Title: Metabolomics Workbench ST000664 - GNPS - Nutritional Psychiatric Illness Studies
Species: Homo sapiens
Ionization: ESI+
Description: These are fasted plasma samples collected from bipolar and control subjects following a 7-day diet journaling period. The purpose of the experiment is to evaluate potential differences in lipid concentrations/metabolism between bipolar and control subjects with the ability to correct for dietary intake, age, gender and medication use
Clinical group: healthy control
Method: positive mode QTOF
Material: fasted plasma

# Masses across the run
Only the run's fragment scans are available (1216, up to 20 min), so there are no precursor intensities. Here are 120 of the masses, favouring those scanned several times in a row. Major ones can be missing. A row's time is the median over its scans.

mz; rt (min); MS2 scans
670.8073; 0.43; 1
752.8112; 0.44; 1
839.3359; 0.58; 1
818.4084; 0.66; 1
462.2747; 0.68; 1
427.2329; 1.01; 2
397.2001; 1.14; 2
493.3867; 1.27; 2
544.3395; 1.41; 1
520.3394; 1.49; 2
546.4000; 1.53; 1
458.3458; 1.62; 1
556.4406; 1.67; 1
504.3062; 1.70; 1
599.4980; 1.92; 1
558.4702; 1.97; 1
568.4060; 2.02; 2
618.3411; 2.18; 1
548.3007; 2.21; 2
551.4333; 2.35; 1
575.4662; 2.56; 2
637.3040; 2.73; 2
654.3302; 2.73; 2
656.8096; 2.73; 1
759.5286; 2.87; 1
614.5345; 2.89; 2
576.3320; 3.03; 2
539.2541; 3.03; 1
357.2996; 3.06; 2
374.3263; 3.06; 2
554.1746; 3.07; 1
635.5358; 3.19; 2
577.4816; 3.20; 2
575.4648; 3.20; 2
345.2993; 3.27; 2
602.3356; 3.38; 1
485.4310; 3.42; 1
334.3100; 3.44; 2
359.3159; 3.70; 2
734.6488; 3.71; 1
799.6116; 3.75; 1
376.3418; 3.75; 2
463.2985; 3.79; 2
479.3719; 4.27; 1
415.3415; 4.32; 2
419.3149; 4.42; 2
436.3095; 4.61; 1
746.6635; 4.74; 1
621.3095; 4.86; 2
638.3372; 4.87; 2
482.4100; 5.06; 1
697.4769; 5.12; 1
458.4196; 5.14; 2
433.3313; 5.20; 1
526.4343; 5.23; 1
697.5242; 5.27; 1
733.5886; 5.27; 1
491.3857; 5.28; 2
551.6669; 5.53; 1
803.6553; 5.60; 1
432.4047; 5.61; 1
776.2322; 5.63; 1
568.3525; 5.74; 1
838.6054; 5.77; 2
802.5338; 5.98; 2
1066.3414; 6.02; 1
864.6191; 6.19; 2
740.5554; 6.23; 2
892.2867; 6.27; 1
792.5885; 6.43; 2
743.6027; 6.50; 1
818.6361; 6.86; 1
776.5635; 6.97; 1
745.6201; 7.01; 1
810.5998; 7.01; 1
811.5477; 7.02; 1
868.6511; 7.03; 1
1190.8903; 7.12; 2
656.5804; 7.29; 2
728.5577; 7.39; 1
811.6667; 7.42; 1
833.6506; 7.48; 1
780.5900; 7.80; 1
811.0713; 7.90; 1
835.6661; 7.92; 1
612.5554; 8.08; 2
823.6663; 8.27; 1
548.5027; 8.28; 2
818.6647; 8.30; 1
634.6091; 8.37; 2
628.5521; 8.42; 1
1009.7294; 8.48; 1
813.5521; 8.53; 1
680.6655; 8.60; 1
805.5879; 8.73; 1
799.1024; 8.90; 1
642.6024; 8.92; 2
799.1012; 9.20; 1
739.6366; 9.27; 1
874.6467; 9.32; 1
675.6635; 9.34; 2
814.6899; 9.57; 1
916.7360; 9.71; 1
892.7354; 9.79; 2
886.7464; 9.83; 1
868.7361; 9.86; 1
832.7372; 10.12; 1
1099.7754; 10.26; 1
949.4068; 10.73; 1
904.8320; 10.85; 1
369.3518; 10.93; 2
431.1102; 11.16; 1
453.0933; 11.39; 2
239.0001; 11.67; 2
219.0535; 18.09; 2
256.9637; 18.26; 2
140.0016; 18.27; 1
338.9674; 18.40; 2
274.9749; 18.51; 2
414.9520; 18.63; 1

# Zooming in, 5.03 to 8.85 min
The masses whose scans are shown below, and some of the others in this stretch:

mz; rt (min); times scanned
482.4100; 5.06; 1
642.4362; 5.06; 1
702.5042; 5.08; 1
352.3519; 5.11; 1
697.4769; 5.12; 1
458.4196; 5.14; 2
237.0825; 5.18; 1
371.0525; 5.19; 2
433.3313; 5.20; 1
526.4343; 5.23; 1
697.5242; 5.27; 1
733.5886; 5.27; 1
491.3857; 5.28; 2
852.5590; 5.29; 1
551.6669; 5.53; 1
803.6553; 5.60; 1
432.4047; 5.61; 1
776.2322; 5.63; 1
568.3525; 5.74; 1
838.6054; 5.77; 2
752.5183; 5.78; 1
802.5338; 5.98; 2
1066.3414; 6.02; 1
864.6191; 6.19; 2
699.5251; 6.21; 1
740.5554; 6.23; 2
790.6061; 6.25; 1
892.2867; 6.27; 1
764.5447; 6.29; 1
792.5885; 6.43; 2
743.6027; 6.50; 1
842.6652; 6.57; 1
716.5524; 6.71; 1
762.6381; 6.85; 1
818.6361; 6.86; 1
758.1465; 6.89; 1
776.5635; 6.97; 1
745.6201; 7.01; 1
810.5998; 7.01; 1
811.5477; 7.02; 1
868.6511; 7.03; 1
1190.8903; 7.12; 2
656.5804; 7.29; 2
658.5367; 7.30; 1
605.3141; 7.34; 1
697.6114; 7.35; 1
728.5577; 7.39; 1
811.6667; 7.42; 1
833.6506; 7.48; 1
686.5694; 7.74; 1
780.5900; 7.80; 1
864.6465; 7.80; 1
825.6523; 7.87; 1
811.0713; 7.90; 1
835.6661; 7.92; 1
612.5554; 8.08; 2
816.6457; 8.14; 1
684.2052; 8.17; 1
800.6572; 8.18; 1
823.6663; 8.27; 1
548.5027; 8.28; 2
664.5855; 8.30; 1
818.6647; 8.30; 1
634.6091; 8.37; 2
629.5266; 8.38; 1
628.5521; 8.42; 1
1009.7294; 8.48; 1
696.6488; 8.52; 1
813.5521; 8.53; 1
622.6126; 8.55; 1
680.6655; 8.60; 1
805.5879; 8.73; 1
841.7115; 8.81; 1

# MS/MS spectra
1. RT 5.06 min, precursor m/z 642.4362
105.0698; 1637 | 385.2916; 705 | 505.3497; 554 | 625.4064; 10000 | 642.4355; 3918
Best ion formula, uncertain: C38H60NO7+. Estimated probability 0.51.
Annotated peaks: m/z 105.0698 C8H9+; m/z 505.3497 C30H49O6+; m/z 625.4064 C38H57O7+ (loss of NH3); m/z 642.4355 C38H60NO7+ precursor
Chance of each structure for C38H56O7 [M+NH4]+: CCCCCCCCCCCCCCCC(=O)OCC(O)C1OC(c2ccc(C)cc2)OC2COC(c3ccc(C)cc3)OC21 (in silico) 10%; not listed 90%

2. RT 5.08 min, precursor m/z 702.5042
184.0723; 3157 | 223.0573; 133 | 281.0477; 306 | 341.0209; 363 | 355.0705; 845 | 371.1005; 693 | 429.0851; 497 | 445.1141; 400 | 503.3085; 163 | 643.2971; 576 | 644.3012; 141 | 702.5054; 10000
Level 3: PC 30:2 | C38H72NO8P | [M+H]+.
Annotated peaks: m/z 184.0723 C5H15NO4P+; m/z 702.5054 C38H73NO8P+ precursor

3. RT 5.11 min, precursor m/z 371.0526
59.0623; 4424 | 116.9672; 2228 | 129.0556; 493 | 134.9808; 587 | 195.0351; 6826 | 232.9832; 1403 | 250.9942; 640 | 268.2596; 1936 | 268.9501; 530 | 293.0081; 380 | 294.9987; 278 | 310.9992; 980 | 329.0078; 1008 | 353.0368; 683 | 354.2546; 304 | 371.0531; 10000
Losses from the precursor: C3H6 to 329.0078. By mass alone: 129.0556 C6H9O3+.

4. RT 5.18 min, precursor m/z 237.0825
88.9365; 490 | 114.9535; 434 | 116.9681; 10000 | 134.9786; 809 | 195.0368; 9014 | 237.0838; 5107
Likely inorganic or metal-containing ion. Estimated probability 0.93.

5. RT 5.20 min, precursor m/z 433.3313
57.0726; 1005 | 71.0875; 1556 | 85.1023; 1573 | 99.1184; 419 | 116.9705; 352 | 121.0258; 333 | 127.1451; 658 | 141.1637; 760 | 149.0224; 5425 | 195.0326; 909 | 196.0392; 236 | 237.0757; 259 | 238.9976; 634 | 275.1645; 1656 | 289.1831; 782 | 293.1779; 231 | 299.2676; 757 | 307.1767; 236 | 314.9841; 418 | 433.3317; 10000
Ion formula C27H45O4+; adduct and structure open. This scan alone may not settle the call.

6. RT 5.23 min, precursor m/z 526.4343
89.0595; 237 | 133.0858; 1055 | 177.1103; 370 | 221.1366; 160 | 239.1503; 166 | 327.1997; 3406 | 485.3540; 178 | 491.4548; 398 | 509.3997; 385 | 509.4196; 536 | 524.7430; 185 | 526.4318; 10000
Ion C27H60NO8+, likely [M+NH4]+ of C27H56O8; structure open. This scan alone may not settle the call. Estimated probability 0.83.
Annotated peaks: m/z 239.1503 C10H23O6+; m/z 327.1997 C14H31O8+; m/z 526.4318 C27H60NO8+ precursor
Chance of each structure for C27H56O8 [M+NH4]+: CCCCCCCCCCCCCOCCOCCOCCOCCOCCOCCOCCO 7%; CCCCCCCCCCCC(C)OCCOCCOCCOCCOCCOCCOCCO (in silico) 5%; not listed 88%

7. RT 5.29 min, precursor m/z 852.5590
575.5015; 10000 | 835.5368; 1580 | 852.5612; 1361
Level 3: PI 34:2 | C43H79O13P | [M+NH4]+.
Annotated peaks: m/z 575.5015 C37H67O4+; m/z 835.5368 C43H80O13P+ (loss of NH3); m/z 852.5612 C43H83NO13P+ precursor

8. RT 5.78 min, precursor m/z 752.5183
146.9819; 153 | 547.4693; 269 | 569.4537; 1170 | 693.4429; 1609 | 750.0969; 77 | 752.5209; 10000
Ion C40H76NNaO8P+, likely [M+Na]+ of C40H76NO8P; structure open. Estimated probability 0.95.
Annotated peaks: m/z 146.9819 C2H5NaO4P+; m/z 693.4429 C37H67NaO8P+ (loss of C3H9N); m/z 752.5209 C40H76NNaO8P+ precursor

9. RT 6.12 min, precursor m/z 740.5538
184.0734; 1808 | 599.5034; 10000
Ion formula C42H79NO7P+; adduct and structure open. Estimated probability 0.91.
Annotated peaks: m/z 184.0734 C5H15NO4P+; m/z 599.5034 C39H67O4+

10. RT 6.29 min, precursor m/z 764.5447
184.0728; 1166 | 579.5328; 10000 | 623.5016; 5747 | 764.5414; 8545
[M+H]+ of PS 34:0, C40H78NO10P (rule-based lipid annotation). Only the total of carbons and double bonds is known.
Annotated peaks: m/z 579.5328 C37H71O4+; m/z 623.5016 C34H72O7P+; m/z 764.5414 C40H79NO10P+ precursor

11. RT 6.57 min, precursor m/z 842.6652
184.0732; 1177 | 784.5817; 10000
Ion C48H93NO8P+, likely [M+H]+ of C48H92NO8P; structure open. Estimated probability 0.88.
Annotated peaks: m/z 184.0732 C5H15NO4P+; m/z 784.5817 C44H83NO8P+ (loss of C4H10)

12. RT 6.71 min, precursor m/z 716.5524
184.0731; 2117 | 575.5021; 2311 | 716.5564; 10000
Ion C40H79NO7P+, likely [M+H]+ of C40H78NO7P; structure open. Estimated probability 0.99.
Annotated peaks: m/z 184.0731 C5H15NO4P+; m/z 575.5021 C37H67O4+; m/z 716.5564 C40H79NO7P+ precursor

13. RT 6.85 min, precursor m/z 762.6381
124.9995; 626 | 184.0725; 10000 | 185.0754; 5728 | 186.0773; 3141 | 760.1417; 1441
Level 3: PC O-35:0 | C43H88NO7P | [M+H]+. Only the total of carbons and double bonds is known.
Annotated peaks: m/z 124.9995 C2H6O4P+; m/z 184.0725 C5H15NO4P+

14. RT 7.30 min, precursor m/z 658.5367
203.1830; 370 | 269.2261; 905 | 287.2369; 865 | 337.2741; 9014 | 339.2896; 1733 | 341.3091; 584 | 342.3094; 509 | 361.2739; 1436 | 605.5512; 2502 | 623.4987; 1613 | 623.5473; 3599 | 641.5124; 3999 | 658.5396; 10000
Level 3: DG 18:2_20:4 | C41H68O5 | [M+NH4]+.
Annotated peaks: m/z 269.2261 C20H29+; m/z 287.2369 C20H31O+; m/z 337.2741 C21H37O3+; m/z 339.2896 C21H39O3+; m/z 361.2739 C23H37O3+; m/z 641.5124 C41H69O5+ (loss of NH3); m/z 658.5396 C41H72NO5+ precursor

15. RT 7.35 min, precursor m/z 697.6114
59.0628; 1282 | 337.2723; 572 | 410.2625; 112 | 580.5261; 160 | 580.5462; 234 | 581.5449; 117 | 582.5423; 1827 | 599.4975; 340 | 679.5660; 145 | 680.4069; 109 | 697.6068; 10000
Best ion formula, uncertain: C41H81N2O6+. This ion alone may not settle the call. Estimated probability 0.61.
Annotated peaks: m/z 337.2723 C21H37O3+; m/z 580.5462 C40H70NO+; m/z 582.5423 C36H72NO4+; m/z 599.4975 C34H67N2O6+ (loss of C7H14); m/z 697.6068 C41H81N2O6+ precursor

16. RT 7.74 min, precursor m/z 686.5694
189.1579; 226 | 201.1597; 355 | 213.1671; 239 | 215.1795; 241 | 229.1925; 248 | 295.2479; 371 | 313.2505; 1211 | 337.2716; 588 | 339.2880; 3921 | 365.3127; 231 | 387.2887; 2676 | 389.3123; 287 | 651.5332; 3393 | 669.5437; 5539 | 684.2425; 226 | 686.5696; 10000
Lipid: DG 18:1_22:5 (C43H72O5, [M+NH4]+).
Annotated peaks: m/z 215.1795 C16H23+; m/z 339.2880 C21H39O3+; m/z 387.2887 C25H39O3+; m/z 651.5332 C43H71O4+ (loss of H2O + NH3); m/z 669.5437 C43H73O5+ (loss of NH3); m/z 686.5696 C43H76NO5+ precursor

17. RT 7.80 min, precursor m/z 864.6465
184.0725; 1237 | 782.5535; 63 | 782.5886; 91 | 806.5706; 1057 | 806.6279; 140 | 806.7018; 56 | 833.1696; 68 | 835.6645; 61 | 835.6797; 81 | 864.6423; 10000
phosphatidylcholine; PC 42:5; C50H90NO8P; [M+H]+.
Annotated peaks: m/z 184.0725 C5H15NO4P+; m/z 806.5706 C46H81NO8P+ (loss of C4H10); m/z 864.6423 C50H91NO8P+ precursor

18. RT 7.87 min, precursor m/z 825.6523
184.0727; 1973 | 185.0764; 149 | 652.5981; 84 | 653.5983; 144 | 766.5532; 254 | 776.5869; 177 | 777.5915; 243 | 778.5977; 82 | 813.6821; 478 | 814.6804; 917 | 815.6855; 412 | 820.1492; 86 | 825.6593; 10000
Best ion formula, uncertain: C48H91NO7P+. The selected precursor is its M+1 isotope peak.

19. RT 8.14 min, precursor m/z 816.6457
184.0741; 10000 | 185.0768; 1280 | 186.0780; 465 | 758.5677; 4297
phosphatidylcholine; PC 38:1; C46H90NO8P; [M+H]+.
Annotated peaks: m/z 184.0741 C5H15NO4P+; m/z 758.5677 C42H81NO8P+ (loss of C4H10)

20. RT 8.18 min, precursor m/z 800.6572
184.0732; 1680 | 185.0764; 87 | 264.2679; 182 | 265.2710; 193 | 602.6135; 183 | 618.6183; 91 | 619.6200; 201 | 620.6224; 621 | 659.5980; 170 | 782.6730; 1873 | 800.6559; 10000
Best ion formula, uncertain: C46H91NO7P+. Estimated probability 0.65.
Annotated peaks: m/z 184.0732 C5H15NO4P+; m/z 264.2679 C18H34N+; m/z 618.6183 C41H80NO2+; m/z 619.6200 C45H79+; m/z 659.5980 C43H79O4+; m/z 800.6559 C46H91NO7P+ precursor

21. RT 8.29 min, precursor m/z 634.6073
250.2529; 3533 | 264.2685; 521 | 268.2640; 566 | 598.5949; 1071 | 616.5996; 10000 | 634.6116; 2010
Ion C41H80NO3+, likely [M+H]+ of C41H79NO3; structure open. Estimated probability 0.99. Likely class: Sphingolipids.
Annotated peaks: m/z 250.2529 C17H32N+; m/z 264.2685 C18H34N+; m/z 268.2640 C17H34NO+; m/z 598.5949 C41H76NO+ (loss of 2 H2O); m/z 616.5996 C41H78NO2+ (loss of H2O); m/z 634.6116 C41H80NO3+ precursor

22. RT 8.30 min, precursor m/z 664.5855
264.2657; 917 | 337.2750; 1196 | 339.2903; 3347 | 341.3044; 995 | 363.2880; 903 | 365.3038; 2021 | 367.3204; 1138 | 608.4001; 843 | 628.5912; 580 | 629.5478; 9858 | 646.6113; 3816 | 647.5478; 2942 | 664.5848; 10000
Ion formula C41H78NO5+; adduct and structure open. Estimated probability 1.00. Likely class: Glycerolipids.
Annotated peaks: m/z 337.2750 C21H37O3+; m/z 339.2903 C21H39O3+; m/z 341.3044 C21H41O3+; m/z 363.2880 C23H39O3+; m/z 365.3038 C23H41O3+; m/z 367.3204 C23H43O3+; m/z 629.5478 C41H73O4+ (loss of H2O + NH3); m/z 664.5848 C41H78NO5+ precursor

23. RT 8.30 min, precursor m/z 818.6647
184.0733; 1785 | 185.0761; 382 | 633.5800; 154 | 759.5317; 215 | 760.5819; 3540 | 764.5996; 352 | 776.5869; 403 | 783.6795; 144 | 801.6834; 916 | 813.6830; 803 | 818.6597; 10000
Fragments are those of a phosphatidylcholine. Mass fits PC 38:0, C46H92NO8P, as [M+H]+. Only the total of carbons and double bonds is known.
Annotated peaks: m/z 184.0733 C5H15NO4P+; m/z 633.5800 C41H77O4+; m/z 760.5819 C42H83NO8P+ (loss of C4H10); m/z 818.6597 C46H93NO8P+ precursor

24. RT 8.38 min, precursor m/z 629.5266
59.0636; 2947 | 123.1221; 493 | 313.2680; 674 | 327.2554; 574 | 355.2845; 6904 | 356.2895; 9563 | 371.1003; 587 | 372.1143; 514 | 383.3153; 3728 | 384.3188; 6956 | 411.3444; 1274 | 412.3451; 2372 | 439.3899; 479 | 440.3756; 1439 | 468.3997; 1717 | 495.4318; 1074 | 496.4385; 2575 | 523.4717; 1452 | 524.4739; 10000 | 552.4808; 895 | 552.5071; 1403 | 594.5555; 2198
Best ion formula, uncertain: C39H74KO3+. This ion alone may not settle the call.

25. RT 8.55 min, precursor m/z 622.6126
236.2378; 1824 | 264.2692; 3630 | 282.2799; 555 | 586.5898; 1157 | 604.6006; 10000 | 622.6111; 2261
Cer 40:1;O2, C40H79NO3, [M+H]+; ceramide by its class-specific fragments.
Annotated peaks: m/z 236.2378 C16H30N+; m/z 264.2692 C18H34N+; m/z 282.2799 C18H36NO+; m/z 586.5898 C40H76NO+ (loss of 2 H2O); m/z 604.6006 C40H78NO2+ (loss of H2O); m/z 622.6111 C40H80NO3+ precursor

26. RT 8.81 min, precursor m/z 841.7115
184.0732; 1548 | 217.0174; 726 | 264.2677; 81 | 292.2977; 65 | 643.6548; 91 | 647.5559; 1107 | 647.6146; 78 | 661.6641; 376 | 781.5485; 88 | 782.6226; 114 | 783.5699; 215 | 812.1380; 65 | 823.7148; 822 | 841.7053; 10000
SM 44:2;O2, C49H97N2O6P, [M+H]+; sphingomyelin by its class-specific fragments.
Annotated peaks: m/z 184.0732 C5H15NO4P+; m/z 264.2677 C18H34N+

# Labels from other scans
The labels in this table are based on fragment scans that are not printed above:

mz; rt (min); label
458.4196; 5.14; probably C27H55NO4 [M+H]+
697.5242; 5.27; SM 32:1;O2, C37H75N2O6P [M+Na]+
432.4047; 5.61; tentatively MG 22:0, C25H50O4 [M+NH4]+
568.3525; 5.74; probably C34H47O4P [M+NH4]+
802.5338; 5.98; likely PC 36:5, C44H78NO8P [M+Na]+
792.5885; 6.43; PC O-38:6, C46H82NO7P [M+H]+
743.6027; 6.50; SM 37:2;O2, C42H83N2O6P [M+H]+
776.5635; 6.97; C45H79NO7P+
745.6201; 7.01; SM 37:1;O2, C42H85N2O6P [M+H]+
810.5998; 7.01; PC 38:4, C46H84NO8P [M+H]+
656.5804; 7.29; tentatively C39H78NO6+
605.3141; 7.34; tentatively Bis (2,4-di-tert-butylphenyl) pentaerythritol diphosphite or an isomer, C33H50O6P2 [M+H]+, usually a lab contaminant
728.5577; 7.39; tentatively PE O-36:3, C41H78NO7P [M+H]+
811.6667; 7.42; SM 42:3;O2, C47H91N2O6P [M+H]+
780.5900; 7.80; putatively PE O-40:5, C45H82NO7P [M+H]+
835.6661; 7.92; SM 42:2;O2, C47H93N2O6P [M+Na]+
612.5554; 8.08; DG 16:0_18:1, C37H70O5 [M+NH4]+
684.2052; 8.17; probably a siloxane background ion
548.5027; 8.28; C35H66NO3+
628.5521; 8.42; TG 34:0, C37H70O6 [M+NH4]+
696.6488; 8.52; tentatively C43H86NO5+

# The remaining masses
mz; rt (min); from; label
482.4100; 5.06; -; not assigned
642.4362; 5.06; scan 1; tentatively C38H60NO7+
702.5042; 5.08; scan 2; PC 30:2, C38H72NO8P [M+H]+
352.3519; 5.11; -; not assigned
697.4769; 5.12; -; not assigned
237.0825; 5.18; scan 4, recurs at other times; probably an inorganic or metal-containing ion (perhaps background, or a peak's tail)
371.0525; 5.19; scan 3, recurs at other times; not assigned (perhaps background, or a peak's tail)
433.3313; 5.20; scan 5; probably C27H45O4+
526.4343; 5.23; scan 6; probably C27H56O8 [M+NH4]+
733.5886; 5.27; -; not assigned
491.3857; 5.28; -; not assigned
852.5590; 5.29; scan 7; PI 34:2, C43H79O13P [M+NH4]+
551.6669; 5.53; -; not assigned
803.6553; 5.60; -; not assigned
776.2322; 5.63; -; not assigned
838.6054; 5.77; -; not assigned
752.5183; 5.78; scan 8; probably C40H76NO8P [M+Na]+
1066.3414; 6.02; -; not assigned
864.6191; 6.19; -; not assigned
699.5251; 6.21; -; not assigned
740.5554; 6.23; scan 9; C42H79NO7P+
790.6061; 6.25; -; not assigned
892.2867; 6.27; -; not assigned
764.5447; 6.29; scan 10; PS 34:0, C40H78NO10P [M+H]+
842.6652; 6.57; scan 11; probably C48H92NO8P [M+H]+
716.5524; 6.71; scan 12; probably C40H78NO7P [M+H]+
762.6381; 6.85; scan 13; PC O-35:0, C43H88NO7P [M+H]+
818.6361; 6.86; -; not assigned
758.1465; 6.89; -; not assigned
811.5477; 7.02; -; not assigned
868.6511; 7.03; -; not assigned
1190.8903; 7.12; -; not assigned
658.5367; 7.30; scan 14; DG 18:2_20:4, C41H68O5 [M+NH4]+
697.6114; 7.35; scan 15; tentatively C41H81N2O6+
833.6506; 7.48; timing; probably [M+Na]+ of the molecule that gives 811.6667 (SM 42:3;O2)
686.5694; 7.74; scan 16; DG 18:1_22:5, C43H72O5 [M+NH4]+
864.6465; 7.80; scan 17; PC 42:5, C50H90NO8P [M+H]+
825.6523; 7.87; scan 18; perhaps an isotope peak of C48H91NO7P+
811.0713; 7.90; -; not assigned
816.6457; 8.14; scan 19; PC 38:1, C46H90NO8P [M+H]+
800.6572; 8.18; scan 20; tentatively C46H91NO7P+
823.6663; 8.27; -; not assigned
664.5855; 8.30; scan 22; C41H78NO5+
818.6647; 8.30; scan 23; PC 38:0, C46H92NO8P [M+H]+
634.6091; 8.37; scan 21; probably C41H79NO3 [M+H]+
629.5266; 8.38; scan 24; tentatively C39H74KO3+
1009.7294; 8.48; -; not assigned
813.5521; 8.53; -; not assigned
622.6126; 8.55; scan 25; Cer 40:1;O2, C40H79NO3 [M+H]+
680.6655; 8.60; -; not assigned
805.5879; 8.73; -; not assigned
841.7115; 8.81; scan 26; SM 44:2;O2, C49H97N2O6P [M+H]+

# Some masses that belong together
- At 7.42 min, 2 masses probably come from one molecule, SM 42:3;O2 (C47H91N2O6P): 811.6667 [M+H]+ and 833.6506 [M+Na]+.